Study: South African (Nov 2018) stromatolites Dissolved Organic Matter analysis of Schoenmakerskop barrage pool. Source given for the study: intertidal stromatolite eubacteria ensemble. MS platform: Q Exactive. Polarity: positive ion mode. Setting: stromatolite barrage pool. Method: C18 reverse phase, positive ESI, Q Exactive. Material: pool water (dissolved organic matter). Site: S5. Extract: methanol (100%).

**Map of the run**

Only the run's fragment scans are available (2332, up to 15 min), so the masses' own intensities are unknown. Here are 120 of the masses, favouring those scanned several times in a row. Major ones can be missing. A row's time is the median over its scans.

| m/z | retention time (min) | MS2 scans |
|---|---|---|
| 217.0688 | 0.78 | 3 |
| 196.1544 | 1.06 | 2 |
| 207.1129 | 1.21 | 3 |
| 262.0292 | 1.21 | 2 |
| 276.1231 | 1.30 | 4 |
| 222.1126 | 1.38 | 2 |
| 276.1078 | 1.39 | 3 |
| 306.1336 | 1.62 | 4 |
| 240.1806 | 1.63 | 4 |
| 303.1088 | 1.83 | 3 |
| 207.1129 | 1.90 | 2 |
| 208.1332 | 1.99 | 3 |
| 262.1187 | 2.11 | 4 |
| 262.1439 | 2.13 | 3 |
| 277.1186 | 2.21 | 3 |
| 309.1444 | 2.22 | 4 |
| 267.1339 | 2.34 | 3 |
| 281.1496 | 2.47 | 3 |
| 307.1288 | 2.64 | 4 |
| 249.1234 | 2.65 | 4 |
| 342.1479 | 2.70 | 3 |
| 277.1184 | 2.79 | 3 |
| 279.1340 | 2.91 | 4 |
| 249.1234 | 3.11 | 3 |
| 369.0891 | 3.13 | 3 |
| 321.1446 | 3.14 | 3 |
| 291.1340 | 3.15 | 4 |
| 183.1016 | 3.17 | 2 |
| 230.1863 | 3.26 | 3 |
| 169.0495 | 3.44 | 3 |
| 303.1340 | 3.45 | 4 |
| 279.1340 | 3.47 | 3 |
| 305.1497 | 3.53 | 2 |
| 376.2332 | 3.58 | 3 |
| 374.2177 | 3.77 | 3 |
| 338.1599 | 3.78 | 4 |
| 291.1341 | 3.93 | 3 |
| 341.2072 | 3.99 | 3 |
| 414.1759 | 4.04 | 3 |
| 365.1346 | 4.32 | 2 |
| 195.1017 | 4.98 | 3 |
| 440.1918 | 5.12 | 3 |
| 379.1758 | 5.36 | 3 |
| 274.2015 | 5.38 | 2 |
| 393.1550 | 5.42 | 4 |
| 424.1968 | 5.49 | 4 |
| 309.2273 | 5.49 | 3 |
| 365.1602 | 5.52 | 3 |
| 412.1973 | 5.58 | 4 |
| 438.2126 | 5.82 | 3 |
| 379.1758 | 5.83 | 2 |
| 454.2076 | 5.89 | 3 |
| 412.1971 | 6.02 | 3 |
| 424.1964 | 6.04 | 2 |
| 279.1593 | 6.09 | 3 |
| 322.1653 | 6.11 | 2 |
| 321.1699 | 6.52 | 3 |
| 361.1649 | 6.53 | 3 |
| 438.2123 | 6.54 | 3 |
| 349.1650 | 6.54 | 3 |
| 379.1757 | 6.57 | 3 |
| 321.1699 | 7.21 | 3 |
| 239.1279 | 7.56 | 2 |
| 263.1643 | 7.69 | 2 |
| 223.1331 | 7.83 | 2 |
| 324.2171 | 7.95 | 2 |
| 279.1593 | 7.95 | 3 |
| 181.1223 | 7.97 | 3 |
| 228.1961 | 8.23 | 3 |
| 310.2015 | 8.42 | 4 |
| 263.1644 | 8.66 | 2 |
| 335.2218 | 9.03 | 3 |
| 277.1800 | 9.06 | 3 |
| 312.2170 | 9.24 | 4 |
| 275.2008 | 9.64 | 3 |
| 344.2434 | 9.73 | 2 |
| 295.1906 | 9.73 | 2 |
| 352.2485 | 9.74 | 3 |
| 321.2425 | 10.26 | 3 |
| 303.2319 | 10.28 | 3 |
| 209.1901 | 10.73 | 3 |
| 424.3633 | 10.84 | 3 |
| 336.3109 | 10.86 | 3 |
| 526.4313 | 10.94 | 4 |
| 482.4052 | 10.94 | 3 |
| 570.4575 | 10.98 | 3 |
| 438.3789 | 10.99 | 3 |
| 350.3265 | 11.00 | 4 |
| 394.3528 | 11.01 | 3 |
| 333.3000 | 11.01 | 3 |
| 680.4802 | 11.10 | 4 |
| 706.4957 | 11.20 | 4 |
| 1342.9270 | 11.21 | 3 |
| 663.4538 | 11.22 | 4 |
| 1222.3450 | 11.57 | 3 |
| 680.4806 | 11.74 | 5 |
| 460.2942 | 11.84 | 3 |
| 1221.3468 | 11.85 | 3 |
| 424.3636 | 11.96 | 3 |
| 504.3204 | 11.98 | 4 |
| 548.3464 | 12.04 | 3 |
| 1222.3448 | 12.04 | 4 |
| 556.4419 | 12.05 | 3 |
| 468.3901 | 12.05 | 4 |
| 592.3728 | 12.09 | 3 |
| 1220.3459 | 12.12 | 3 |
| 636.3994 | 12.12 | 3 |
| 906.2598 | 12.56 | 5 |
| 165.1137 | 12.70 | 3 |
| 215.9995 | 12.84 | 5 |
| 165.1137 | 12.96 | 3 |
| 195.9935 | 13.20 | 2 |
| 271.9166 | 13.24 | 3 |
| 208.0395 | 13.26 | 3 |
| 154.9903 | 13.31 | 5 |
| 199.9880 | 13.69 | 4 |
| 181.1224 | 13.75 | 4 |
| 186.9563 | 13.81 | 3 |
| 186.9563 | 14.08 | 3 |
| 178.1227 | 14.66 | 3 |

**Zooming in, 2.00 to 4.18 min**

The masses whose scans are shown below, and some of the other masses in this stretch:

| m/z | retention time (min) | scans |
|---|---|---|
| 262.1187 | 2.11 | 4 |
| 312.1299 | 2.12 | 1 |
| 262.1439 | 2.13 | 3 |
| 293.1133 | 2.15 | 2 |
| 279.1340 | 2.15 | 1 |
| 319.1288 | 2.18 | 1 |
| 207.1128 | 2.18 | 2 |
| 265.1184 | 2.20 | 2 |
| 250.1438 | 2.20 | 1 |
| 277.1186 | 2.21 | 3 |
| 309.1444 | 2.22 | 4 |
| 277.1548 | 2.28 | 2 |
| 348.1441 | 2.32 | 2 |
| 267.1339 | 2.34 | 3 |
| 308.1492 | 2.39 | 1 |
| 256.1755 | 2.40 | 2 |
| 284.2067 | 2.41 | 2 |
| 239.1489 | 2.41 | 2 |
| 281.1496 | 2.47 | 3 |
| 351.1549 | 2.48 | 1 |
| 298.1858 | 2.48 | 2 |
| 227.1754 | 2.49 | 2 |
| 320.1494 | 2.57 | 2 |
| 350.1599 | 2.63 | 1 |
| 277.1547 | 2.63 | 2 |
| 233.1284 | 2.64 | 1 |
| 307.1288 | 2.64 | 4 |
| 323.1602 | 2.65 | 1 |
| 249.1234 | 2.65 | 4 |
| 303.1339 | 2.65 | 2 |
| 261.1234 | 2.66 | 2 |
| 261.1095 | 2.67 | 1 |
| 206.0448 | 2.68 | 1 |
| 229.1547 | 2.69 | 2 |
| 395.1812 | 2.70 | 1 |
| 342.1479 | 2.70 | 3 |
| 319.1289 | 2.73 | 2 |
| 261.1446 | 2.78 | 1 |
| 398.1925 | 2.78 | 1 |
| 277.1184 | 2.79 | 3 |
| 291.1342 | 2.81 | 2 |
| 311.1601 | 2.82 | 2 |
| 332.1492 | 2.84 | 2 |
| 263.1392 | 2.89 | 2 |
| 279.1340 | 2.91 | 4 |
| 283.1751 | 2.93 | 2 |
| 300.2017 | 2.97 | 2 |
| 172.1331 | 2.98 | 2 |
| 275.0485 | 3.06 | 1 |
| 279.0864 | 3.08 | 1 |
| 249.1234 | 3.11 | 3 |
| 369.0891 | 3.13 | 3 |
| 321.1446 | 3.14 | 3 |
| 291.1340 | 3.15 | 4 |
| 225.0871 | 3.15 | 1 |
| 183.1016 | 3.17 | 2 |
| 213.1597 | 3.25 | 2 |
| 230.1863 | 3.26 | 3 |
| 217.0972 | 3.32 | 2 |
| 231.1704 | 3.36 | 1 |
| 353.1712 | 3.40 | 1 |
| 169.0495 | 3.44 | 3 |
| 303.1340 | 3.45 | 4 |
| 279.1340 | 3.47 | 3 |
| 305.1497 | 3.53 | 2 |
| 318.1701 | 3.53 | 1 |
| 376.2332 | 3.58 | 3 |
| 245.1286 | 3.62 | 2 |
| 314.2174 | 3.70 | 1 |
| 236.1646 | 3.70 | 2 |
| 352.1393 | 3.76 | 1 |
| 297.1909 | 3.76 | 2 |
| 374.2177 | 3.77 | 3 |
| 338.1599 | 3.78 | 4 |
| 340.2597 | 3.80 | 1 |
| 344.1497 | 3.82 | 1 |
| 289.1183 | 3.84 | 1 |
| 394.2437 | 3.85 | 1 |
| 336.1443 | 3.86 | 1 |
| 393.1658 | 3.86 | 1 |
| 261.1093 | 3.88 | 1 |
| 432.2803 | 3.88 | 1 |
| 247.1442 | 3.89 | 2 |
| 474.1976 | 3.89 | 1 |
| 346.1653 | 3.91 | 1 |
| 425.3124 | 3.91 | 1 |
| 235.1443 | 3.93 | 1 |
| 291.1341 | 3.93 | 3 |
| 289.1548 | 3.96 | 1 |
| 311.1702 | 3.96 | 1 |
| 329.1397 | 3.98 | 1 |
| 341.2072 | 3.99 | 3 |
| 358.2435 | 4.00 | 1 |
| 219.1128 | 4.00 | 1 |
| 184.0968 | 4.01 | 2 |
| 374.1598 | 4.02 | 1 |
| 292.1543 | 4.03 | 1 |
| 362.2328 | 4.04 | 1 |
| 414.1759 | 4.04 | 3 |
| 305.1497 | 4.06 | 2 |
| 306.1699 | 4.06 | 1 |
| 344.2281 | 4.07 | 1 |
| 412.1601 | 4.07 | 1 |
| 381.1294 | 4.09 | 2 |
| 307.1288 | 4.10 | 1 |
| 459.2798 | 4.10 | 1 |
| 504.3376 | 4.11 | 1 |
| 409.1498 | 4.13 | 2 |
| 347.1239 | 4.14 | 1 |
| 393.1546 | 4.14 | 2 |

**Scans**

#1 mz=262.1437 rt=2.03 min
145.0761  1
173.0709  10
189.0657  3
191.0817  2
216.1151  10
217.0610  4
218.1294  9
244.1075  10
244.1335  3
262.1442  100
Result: Tentative composition C15H20NO3+.

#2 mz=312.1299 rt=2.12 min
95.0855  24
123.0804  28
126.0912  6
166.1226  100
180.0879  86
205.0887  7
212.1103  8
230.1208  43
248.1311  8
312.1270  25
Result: Neutral losses: C5H8O4 to 180.0879. Fragments with one fitting formula: 166.1226 C10H16NO+, 126.0912 C7H12NO+, 123.0804 C8H11O+, 95.0855 C7H11+. Candidate ion formulas, none certain: C12H26NO4S2+ 0.17. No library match.

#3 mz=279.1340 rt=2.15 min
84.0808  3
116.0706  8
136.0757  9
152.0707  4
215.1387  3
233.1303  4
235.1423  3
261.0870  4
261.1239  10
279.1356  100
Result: Neutral losses: H2O to 261.1239. Candidate ion formulas, none certain: C14H19N2O4+ 0.95. Top candidate: [M+H]+ of C14H18N2O4. Assuming C14H19N2O4+: fragment formulas: 261.1239 C14H17N2O3+, 152.0707 C8H10NO2+, 136.0757 C8H10NO+, 116.0706 C5H10NO2+, 84.0808 C5H10N+. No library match.

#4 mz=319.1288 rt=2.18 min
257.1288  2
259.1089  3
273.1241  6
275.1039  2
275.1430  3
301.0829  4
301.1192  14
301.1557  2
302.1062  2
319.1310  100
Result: Neutral losses: H2O to 301.1192, CH2O2 to 273.1241. No formula scored well. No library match.

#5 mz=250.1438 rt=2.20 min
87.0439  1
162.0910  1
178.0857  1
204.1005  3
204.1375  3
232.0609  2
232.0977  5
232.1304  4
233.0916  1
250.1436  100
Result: The ion is C14H20NO3+. Confidence 0.94.
Annotated peaks: 250.1436 = C14H20NO3+ precursor; 204.1375 = C13H18NO+ (CH2O2 lost); 178.0857 = C10H12NO2+ (C4H8O lost); 162.0910 = C10H12NO+ (C4H8O2 lost); 87.0439 = C4H7O2+

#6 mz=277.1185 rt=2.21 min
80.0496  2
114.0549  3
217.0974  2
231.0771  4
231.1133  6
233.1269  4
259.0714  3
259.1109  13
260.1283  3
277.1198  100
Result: The ion is C14H17N2O4+. A better scan would help confirm this.

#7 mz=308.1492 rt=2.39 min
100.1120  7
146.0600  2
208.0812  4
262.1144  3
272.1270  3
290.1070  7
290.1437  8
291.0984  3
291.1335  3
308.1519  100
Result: Neutral losses: 2 H2O to 272.1270. Fragments with one fitting formula: 100.1120 C6H14N+. No formula scored well. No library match.

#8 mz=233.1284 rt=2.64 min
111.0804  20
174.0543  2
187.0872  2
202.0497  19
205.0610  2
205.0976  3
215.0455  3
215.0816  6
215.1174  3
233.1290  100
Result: The ion is C13H17N2O2+. A better scan would help confirm this.

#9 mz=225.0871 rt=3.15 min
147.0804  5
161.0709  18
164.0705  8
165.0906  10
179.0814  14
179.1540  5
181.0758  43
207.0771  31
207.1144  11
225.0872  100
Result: Ion C10H13N2O4+, likely [M+H]+ of C10H12N2O4; structure open.

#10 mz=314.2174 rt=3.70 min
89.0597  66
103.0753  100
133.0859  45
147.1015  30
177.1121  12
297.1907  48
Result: [M+NH4]+ of C13H28O7, probably hexaethylene glycol monomethyl ether, COCCOCCOCCOCCOCCOCCO. Confidence 0.80. Likely class: Organooxygen compounds.
Annotated peaks: 297.1907 = C13H29O7+ (NH3 lost); 147.1015 = C7H15O3+ (piece *CCOCCOCCOC); 133.0859 = C6H13O3+; 103.0753 = C5H11O2+ (piece *CCOCCOC); 89.0597 = C4H9O2+
Possible structures for C13H28O7 [M+NH4]+ (probability): hexaethylene glycol monomethyl ether, COCCOCCOCCOCCOCCOCCO 0.80; none of these 0.20

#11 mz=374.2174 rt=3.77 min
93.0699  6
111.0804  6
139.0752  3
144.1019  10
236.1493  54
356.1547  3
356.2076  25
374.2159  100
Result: Tentatively the lipid LDGTS 8:2;O (C18H31NO7, [M+H]+). Confidence 0.53.
Annotated peaks: 374.2159 = C18H32NO7+ precursor; 356.2076 = C18H30NO6+ (H2O lost); 236.1493 = C10H22NO5+; 144.1019 = C7H14NO2+; 139.0752 = C8H11O2+; 111.0804 = C7H11O+; 93.0699 = C7H9+

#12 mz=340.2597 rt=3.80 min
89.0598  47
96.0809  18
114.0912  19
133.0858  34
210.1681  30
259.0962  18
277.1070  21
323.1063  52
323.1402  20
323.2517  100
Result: Tentative composition C18H34N3O3+. A better scan would help confirm this. Much of the strong signal is not assigned to this ion.

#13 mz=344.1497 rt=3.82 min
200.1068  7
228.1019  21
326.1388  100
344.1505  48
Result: Tentative composition C19H22NO5+. Confidence 0.53.
Annotated peaks: 344.1505 = C19H22NO5+ precursor; 326.1388 = C19H20NO4+ (H2O lost); 228.1019 = C14H14NO2+; 200.1068 = C13H14NO+

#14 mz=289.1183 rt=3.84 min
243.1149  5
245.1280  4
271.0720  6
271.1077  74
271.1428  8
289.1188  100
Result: Ion C15H17N2O4+, likely [M+H]+ of C15H16N2O4; structure open. Confidence 0.79.
Annotated peaks: 289.1188 = C15H17N2O4+ precursor; 271.1077 = C15H15N2O3+ (H2O lost); 245.1280 = C14H17N2O2+ (CO2 lost)

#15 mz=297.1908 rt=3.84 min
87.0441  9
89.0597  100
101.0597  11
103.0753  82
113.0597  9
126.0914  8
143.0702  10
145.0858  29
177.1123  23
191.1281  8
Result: Elutes with scan 10, and the two masses fit one molecule, C13H28O7, as [M+NH4]+ there and [M+H]+ here. Going by this scan only: Candidate ion formulas, none certain: C13H29O7+ 0.54. Top candidate: [M+H]+ of C13H28O7. Assuming C13H29O7+: assigned product ions: 191.1281 C9H19O4+, 177.1123 C8H17O4+, 145.0858 C7H13O3+, 143.0702 C7H11O3+, 113.0597 C6H9O2+, 103.0753 C5H11O2+, 101.0597 C5H9O2+, 89.0597 C4H9O2+, 87.0441 C4H7O2+. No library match.

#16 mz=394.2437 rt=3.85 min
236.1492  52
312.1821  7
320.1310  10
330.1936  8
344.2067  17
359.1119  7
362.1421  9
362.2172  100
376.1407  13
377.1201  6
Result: Ion C18H36NO8+, likely [M+H]+ of C18H35NO8; structure open. Confidence 0.73.
Annotated peaks: 362.2172 = C17H32NO7+ (CH4O lost); 344.2067 = C17H30NO6+; 236.1492 = C10H22NO5+

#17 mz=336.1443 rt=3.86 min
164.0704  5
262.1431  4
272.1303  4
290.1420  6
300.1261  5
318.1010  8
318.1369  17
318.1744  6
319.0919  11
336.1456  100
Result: Neutral losses: C2H2O3 to 262.1431. No formula scored well. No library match.

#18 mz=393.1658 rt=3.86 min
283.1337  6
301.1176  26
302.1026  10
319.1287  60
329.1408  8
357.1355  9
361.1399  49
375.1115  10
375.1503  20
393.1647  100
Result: Tentative composition C19H25N2O7+. A better scan would help confirm this. Confidence 0.77.
Annotated peaks: 393.1647 = C19H25N2O7+ precursor; 361.1399 = C18H21N2O6+ (CH4O lost); 319.1287 = C16H19N2O5+ (C3H6O2 lost); 302.1026 = C16H16NO5+ (C3H9NO2 lost); 301.1176 = C16H17N2O4+ (C3H8O3 lost); 283.1337 = C18H19O3+

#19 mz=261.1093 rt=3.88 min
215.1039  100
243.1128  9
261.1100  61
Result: Neutral losses: CH2O2 to 215.1039. No formula scored well. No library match.

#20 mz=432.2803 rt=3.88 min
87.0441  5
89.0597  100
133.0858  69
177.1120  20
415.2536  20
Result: [M+NH4]+ of C18H38O10, probably Nonaethylene glycol, OCCOCCOCCOCCOCCOCCOCCOCCOCCO. Confidence 0.88. Likely class: Organooxygen compounds.
Annotated peaks: 415.2536 = C18H39O10+ (NH3 lost); 177.1120 = C8H17O4+ (piece *CCOCCOCCOCCO); 133.0858 = C6H13O3+ (piece *CCOCCOCCO); 89.0597 = C4H9O2+ (piece *CCOCCO); 87.0441 = C4H7O2+
Possible structures for C18H38O10 [M+NH4]+ (probability): Nonaethylene glycol, OCCOCCOCCOCCOCCOCCOCCOCCOCCO 0.88; none of these 0.12

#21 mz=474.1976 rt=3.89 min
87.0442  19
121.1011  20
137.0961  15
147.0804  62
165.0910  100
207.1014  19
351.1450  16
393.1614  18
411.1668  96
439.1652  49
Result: Tentative composition C21H32NO11+. Confidence 0.79.
Annotated peaks: 351.1450 = C18H23O7+; 207.1014 = C12H15O3+; 165.0910 = C10H13O2+; 147.0804 = C10H11O+; 137.0961 = C9H13O+; 87.0442 = C4H7O2+

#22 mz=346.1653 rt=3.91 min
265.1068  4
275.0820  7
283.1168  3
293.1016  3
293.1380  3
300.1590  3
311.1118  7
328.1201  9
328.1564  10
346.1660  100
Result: Neutral losses: CH2O2 to 300.1590. No formula scored well. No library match.

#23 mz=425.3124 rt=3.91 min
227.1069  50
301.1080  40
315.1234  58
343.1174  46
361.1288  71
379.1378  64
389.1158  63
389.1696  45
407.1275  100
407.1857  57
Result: Tentative composition C22H41N4O4+. A better scan would help confirm this. Much of the strong signal is not assigned to this ion.

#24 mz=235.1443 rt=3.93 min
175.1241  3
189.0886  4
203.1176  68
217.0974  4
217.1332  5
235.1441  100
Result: Ion C13H19N2O2+, likely [M+H]+ of C13H18N2O2; structure open. Confidence 0.79.
Annotated peaks: 235.1441 = C13H19N2O2+ precursor; 217.1332 = C13H17N2O+ (H2O lost); 203.1176 = C12H15N2O+ (CH4O lost)

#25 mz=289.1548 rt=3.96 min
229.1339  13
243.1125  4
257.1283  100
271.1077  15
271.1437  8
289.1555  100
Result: [M+H]+ of C16H20N2O3; best candidate, uncertain: COC(=O)c1ccc(C)cc1C1=NC(C)(C(C)C)C(=O)N1. Confidence 0.61.
Annotated peaks: 289.1555 = C16H21N2O3+ precursor; 271.1437 = C16H19N2O2+ (H2O lost); 257.1283 = C15H17N2O2+ (CH4O lost); 243.1125 = C14H15N2O2+ (C2H6O lost); 229.1339 = C14H17N2O+ (C2H4O2 lost)
Possible structures for C16H20N2O3 [M+H]+ (probability): COC(=O)c1ccc(C)cc1C1=NC(C)(C(C)C)C(=O)N1 0.61; Imazamethabenz methyl (meta), COC(=O)c1cc(C)ccc1C1=NC(C)(C(C)C)C(=O)N1 0.16; Rollipyrrole, C=CC1=C(C)C(=O)NC1(C=C1NC(=O)C(CC)=C1C)OC 0.06; CCC1=C(C)C(=O)NC1=Cc1[nH]c(C)c(C(=O)OC)c1C 0.04; none of these 0.13

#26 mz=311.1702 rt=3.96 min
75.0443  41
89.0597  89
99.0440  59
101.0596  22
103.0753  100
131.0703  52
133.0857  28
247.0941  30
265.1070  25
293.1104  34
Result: Ion C13H27O8+, likely [M+H]+ of C13H26O8; structure open. A better scan would help confirm this. Confidence 0.72.
Annotated peaks: 133.0857 = C6H13O3+; 131.0703 = C6H11O3+; 103.0753 = C5H11O2+; 101.0596 = C5H9O2+; 99.0440 = C5H7O2+; 89.0597 = C4H9O2+; 75.0443 = C3H7O2+

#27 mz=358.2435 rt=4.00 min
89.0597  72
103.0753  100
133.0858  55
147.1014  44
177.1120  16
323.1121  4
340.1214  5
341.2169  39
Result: [M+NH4]+ of C15H32O8, probably COCCOCCOCCOCCOCCOCCOCCO. Confidence 0.75. Likely class: Organooxygen compounds.
Annotated peaks: 341.2169 = C15H33O8+ (NH3 lost); 177.1120 = C8H17O4+; 147.1014 = C7H15O3+ (piece *CCOCCOCCOC); 133.0858 = C6H13O3+; 103.0753 = C5H11O2+ (piece *CCOCCOC); 89.0597 = C4H9O2+
Possible structures for C15H32O8 [M+NH4]+ (probability): COCCOCCOCCOCCOCCOCCOCCO 0.75; none of these 0.25

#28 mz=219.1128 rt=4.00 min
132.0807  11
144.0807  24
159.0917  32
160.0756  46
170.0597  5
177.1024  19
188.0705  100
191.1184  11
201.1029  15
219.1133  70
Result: Ion C12H15N2O2+, likely [M+H]+ of C12H14N2O2; structure open. A better scan would help confirm this. Confidence 0.88.
Annotated peaks: 219.1133 = C12H15N2O2+ precursor; 201.1029 = C12H13N2O+ (H2O lost); 191.1184 = C11H15N2O+ (CO lost); 188.0705 = C11H10NO2+ (CH5N lost); 177.1024 = C10H13N2O+ (C2H2O lost); 170.0597 = C11H8NO+; 160.0756 = C10H10NO+ (C2H5NO lost); 159.0917 = C10H11N2+ (C2H4O2 lost); 144.0807 = C10H10N+ (C2H5NO2 lost); 132.0807 = C9H10N+ (C3H5NO2 lost)

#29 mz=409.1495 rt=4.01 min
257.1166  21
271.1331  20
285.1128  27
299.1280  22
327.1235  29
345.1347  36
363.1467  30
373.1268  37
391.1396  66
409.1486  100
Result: [M+H]+ of C20H24O9; best candidate, uncertain: Eurycomanone, C=C1C(O)C2(O)OCC34C(CC5C(C)=CC(=O)C(O)C5(C)C23)OC(=O)C(O)C14O. Confidence 0.61.
Annotated peaks: 409.1486 = C20H25O9+ precursor; 391.1396 = C20H23O8+ (H2O lost); 327.1235 = C19H19O5+; 299.1280 = C18H19O4+; 285.1128 = C17H17O4+; 271.1331 = C17H19O3+; 257.1166 = C16H17O3+
Possible structures for C20H24O9 [M+H]+ (probability): Eurycomanone, C=C1C(O)C2(O)OCC34C(CC5C(C)=CC(=O)C(O)C5(C)C23)OC(=O)C(O)C14O 0.61; CC1=CC(=O)C(O)C2(C)C1CC1OC(=O)C(O)C3(O)C(C)C4(O)C(=O)OCC13C42 0.19; none of these 0.20

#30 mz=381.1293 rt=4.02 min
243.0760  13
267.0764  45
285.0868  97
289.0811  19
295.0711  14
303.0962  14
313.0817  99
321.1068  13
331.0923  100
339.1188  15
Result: Ion C17H21N2O8+, likely [M+H]+ of C17H20N2O8; structure open. Confidence 0.87.
Annotated peaks: 339.1188 = C15H19N2O7+ (C2H2O lost); 331.0923 = C16H15N2O6+; 313.0817 = C16H13N2O5+; 295.0711 = C16H11N2O4+; 289.0811 = C14H13N2O5+ (C3H8O3 lost); 285.0868 = C15H13N2O4+; 267.0764 = C15H11N2O3+; 243.0760 = C13H11N2O3+

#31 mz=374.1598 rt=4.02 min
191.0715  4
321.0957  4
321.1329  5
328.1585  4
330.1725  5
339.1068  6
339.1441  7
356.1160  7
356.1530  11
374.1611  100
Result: Tentative composition C20H24NO6+. A better scan would help confirm this.

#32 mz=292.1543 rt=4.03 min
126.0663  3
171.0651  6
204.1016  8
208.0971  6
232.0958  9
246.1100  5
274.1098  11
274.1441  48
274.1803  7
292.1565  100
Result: Neutral losses: H2O to 274.1441. Candidate ion formulas, none certain: C16H22NO4+ 0.91. Top candidate: [M+H]+ of C16H21NO4. Assuming C16H22NO4+: fragment formulas: 274.1441 C16H20NO3+, 232.0958 C13H14NO3+, 208.0971 C11H14NO3+, 204.1016 C12H14NO2+, 171.0651 C8H11O4+. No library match.

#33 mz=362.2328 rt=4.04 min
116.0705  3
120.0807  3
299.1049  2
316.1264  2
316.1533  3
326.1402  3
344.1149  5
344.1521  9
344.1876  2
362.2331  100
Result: Fragments with one fitting formula: 120.0807 C8H10N+, 116.0705 C5H10NO2+. Often a marker: 120.0807 (phenylalanine immonium); isomers are possible. No formula scored well. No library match.

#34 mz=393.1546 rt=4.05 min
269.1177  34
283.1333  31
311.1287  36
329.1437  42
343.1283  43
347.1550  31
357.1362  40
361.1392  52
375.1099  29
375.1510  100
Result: No formula scored well. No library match.

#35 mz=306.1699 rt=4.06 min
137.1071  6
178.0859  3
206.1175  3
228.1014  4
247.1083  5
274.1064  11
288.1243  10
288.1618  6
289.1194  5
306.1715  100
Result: Probably not a sample metabolite as such: calcium adduct ion, CaC11H28N3O4+. Confidence 0.54.

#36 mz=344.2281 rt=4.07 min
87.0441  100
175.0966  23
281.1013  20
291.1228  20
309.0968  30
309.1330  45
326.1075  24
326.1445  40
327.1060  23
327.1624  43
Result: The ion is C14H34NO8+. A better scan would help confirm this.

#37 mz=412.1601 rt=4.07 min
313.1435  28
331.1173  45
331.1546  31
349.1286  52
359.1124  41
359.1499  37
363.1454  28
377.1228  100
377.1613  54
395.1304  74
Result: Ion C19H26NO9+, likely [M+NH4]+ of C19H22O9; structure open. Confidence 0.89.
Annotated peaks: 377.1228 = C19H21O8+ (H2O + NH3 lost); 359.1124 = C19H19O7+ (2 H2O + NH3 lost); 349.1286 = C18H21O7+ (CH5NO2 lost); 331.1173 = C18H19O6+

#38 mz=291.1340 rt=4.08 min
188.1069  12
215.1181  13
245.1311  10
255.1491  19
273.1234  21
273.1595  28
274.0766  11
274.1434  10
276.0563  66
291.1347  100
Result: The ion is C15H19N2O4+. A better scan would help confirm this.

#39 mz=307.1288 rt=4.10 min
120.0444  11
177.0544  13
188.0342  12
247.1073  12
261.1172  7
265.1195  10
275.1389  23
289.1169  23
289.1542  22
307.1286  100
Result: Tentative composition C15H19N2O5+.

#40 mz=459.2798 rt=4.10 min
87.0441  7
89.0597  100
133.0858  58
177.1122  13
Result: [M+H]+ of C20H42O11, probably decaethylene glycol, OCCOCCOCCOCCOCCOCCOCCOCCOCCOCCO. Confidence 0.90. Likely class: Organooxygen compounds.
Annotated peaks: 177.1122 = C8H17O4+ (piece *CCOCCOCCOCCO); 133.0858 = C6H13O3+ (piece *CCOCCOCCO); 89.0597 = C4H9O2+ (piece *CCOCCO); 87.0441 = C4H7O2+
Possible structures for C20H42O11 [M+H]+ (probability): decaethylene glycol, OCCOCCOCCOCCOCCOCCOCCOCCOCCOCCO 0.90; none of these 0.10

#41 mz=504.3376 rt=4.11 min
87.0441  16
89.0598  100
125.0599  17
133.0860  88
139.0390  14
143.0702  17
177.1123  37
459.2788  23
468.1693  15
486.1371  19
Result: Ion C22H50NO11+, likely [M+NH4]+ of C22H46O11; structure open. A better scan would help confirm this. Confidence 0.90.
Annotated peaks: 459.2788 = C20H43O11+ (C2H7N lost); 177.1123 = C8H17O4+; 143.0702 = C7H11O3+; 139.0390 = C7H7O3+; 133.0860 = C6H13O3+; 125.0599 = C7H9O2+; 89.0598 = C4H9O2+; 87.0441 = C4H7O2+

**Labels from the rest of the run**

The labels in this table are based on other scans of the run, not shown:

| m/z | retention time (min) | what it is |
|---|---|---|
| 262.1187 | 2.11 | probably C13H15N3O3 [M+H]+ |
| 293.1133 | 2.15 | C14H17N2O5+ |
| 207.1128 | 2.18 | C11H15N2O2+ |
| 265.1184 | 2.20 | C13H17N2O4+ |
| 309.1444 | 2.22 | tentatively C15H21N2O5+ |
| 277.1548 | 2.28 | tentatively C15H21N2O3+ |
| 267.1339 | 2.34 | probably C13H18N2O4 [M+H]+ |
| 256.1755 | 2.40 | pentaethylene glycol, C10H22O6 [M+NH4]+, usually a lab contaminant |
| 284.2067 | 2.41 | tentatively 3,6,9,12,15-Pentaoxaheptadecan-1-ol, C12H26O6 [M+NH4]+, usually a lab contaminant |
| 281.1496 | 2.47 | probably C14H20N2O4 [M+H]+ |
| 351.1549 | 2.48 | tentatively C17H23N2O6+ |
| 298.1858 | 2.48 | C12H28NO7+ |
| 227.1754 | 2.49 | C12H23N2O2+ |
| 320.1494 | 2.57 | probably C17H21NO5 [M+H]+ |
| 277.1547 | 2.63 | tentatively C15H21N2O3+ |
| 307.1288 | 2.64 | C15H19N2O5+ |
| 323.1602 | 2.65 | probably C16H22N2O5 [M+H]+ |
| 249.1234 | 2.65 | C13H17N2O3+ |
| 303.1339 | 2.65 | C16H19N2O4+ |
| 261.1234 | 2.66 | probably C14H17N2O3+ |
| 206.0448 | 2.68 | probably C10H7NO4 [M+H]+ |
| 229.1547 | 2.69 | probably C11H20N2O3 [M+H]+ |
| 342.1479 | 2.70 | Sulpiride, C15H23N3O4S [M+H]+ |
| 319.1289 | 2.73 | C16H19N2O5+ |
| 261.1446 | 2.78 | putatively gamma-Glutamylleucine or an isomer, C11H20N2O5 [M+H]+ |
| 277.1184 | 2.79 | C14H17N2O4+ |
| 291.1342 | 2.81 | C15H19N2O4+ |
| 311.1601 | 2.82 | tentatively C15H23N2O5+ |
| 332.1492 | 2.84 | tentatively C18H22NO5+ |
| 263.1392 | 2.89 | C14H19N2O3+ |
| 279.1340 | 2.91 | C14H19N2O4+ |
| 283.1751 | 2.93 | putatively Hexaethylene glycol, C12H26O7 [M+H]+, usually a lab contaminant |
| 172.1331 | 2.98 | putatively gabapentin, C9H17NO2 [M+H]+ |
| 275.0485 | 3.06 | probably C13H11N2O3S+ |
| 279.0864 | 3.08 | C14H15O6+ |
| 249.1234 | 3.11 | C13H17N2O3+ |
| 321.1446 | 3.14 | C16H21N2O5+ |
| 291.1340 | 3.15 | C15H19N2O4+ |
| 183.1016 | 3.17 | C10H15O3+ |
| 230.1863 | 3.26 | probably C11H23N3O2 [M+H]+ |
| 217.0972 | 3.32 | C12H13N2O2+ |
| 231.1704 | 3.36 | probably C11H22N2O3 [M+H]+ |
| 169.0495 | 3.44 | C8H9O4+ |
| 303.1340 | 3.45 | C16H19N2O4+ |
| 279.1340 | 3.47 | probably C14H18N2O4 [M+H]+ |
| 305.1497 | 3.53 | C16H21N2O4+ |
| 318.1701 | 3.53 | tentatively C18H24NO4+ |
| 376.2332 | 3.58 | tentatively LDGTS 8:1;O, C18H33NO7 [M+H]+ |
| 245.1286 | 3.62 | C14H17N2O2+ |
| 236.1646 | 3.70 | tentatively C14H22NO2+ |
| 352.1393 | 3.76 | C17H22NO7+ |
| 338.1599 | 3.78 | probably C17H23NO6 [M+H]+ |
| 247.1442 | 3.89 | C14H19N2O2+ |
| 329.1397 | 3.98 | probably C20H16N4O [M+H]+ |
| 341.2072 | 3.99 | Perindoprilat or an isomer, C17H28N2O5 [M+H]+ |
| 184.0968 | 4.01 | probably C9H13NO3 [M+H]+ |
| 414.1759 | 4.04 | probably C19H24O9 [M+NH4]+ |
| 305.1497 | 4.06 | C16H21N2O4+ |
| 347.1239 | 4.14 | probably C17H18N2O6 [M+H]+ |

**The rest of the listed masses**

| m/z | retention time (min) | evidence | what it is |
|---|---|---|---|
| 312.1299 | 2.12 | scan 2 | unassigned |
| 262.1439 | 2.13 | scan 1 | tentatively C15H20NO3+ |
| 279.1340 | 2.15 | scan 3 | unassigned |
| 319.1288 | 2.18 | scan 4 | unassigned |
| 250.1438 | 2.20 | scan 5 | C14H20NO3+ |
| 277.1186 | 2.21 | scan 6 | probably C14H17N2O4+ |
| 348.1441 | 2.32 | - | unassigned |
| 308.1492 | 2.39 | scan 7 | unassigned |
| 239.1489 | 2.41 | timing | probably [M+H]+ of the molecule that gives 256.1755 (pentaethylene glycol), usually a lab contaminant |
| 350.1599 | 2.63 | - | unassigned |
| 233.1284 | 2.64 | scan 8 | probably C13H17N2O2+ |
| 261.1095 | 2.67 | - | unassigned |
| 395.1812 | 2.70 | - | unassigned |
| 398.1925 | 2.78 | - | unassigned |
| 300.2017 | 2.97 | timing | probably [M+NH4]+ of the molecule that gives 283.1751 (putatively Hexaethylene glycol), usually a lab contaminant |
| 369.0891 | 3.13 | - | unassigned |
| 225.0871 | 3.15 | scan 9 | probably C10H12N2O4 [M+H]+ |
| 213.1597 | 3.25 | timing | probably [M+H-NH3]+ of the molecule that gives 230.1863 (C11H23N3O2) |
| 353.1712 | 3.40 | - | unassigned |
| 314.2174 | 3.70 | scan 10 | likely hexaethylene glycol monomethyl ether, C13H28O7 [M+NH4]+, usually a lab contaminant |
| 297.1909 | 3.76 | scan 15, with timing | probably [M+H]+ of the molecule that gives 314.2174 (likely hexaethylene glycol monomethyl ether), usually a lab contaminant |
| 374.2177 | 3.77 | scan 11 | tentatively LDGTS 8:2;O, C18H31NO7 [M+H]+ |
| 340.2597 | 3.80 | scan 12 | tentatively C18H34N3O3+ (the spectrum may be mixed) |
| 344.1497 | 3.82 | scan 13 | tentatively C19H22NO5+ |
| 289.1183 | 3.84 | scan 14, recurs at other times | probably C15H16N2O4 [M+H]+ (perhaps background, or a peak's tail) |
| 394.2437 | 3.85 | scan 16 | probably C18H35NO8 [M+H]+ |
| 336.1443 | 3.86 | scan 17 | unassigned |
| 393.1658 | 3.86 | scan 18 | tentatively C19H25N2O7+ |
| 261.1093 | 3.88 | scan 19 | unassigned |
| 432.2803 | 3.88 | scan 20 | likely Nonaethylene glycol, C18H38O10 [M+NH4]+, usually a lab contaminant |
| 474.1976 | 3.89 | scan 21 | tentatively C21H32NO11+ |
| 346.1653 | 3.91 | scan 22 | unassigned |
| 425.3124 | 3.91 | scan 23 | tentatively C22H41N4O4+ (the spectrum may be mixed) |
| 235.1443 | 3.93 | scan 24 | probably C13H18N2O2 [M+H]+ |
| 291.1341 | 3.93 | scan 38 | probably C15H19N2O4+ |
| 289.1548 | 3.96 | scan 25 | tentatively COC(=O)c1ccc(C)cc1C1=NC(C)(C(C)C)C(=O)N1, C16H20N2O3 [M+H]+ |
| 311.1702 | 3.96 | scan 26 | probably C13H26O8 [M+H]+ |
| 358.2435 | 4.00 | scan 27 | likely COCCOCCOCCOCCOCCOCCOCCO, C15H32O8 [M+NH4]+, usually a lab contaminant |
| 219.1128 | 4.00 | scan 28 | probably C12H14N2O2 [M+H]+ |
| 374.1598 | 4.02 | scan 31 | tentatively C20H24NO6+ |
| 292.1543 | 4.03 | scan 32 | unassigned |
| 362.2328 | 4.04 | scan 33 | unassigned |
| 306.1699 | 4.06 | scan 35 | probably a calcium adduct ion |
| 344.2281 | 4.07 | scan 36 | probably C14H34NO8+ |
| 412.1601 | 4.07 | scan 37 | probably C19H22O9 [M+NH4]+ |
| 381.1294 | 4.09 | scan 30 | probably C17H20N2O8 [M+H]+ |
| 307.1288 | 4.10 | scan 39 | tentatively C15H19N2O5+ |
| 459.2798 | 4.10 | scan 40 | likely decaethylene glycol, C20H42O11 [M+H]+, usually a lab contaminant |
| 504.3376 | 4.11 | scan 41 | probably C22H46O11 [M+NH4]+ |
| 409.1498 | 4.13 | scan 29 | tentatively Eurycomanone, C20H24O9 [M+H]+ |
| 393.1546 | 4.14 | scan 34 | unassigned |

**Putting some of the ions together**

- At 2.40 min, 2 masses probably come from one molecule, pentaethylene glycol (C10H22O6), usually a lab contaminant: 256.1755 [M+NH4]+ and 239.1489 [M+H]+.
- At 2.93 min, 2 masses probably come from one molecule, putatively Hexaethylene glycol (C12H26O7), usually a lab contaminant: 283.1751 [M+H]+ and 300.2017 [M+NH4]+.
- At 3.26 min, 2 masses probably come from one molecule, C11H23N3O2: 230.1863 [M+H]+ and 213.1597 [M+H-NH3]+.
- At 3.70 min, 2 masses probably come from one molecule, likely hexaethylene glycol monomethyl ether (C13H28O7), usually a lab contaminant: 314.2174 [M+NH4]+ and 297.1909 [M+H]+.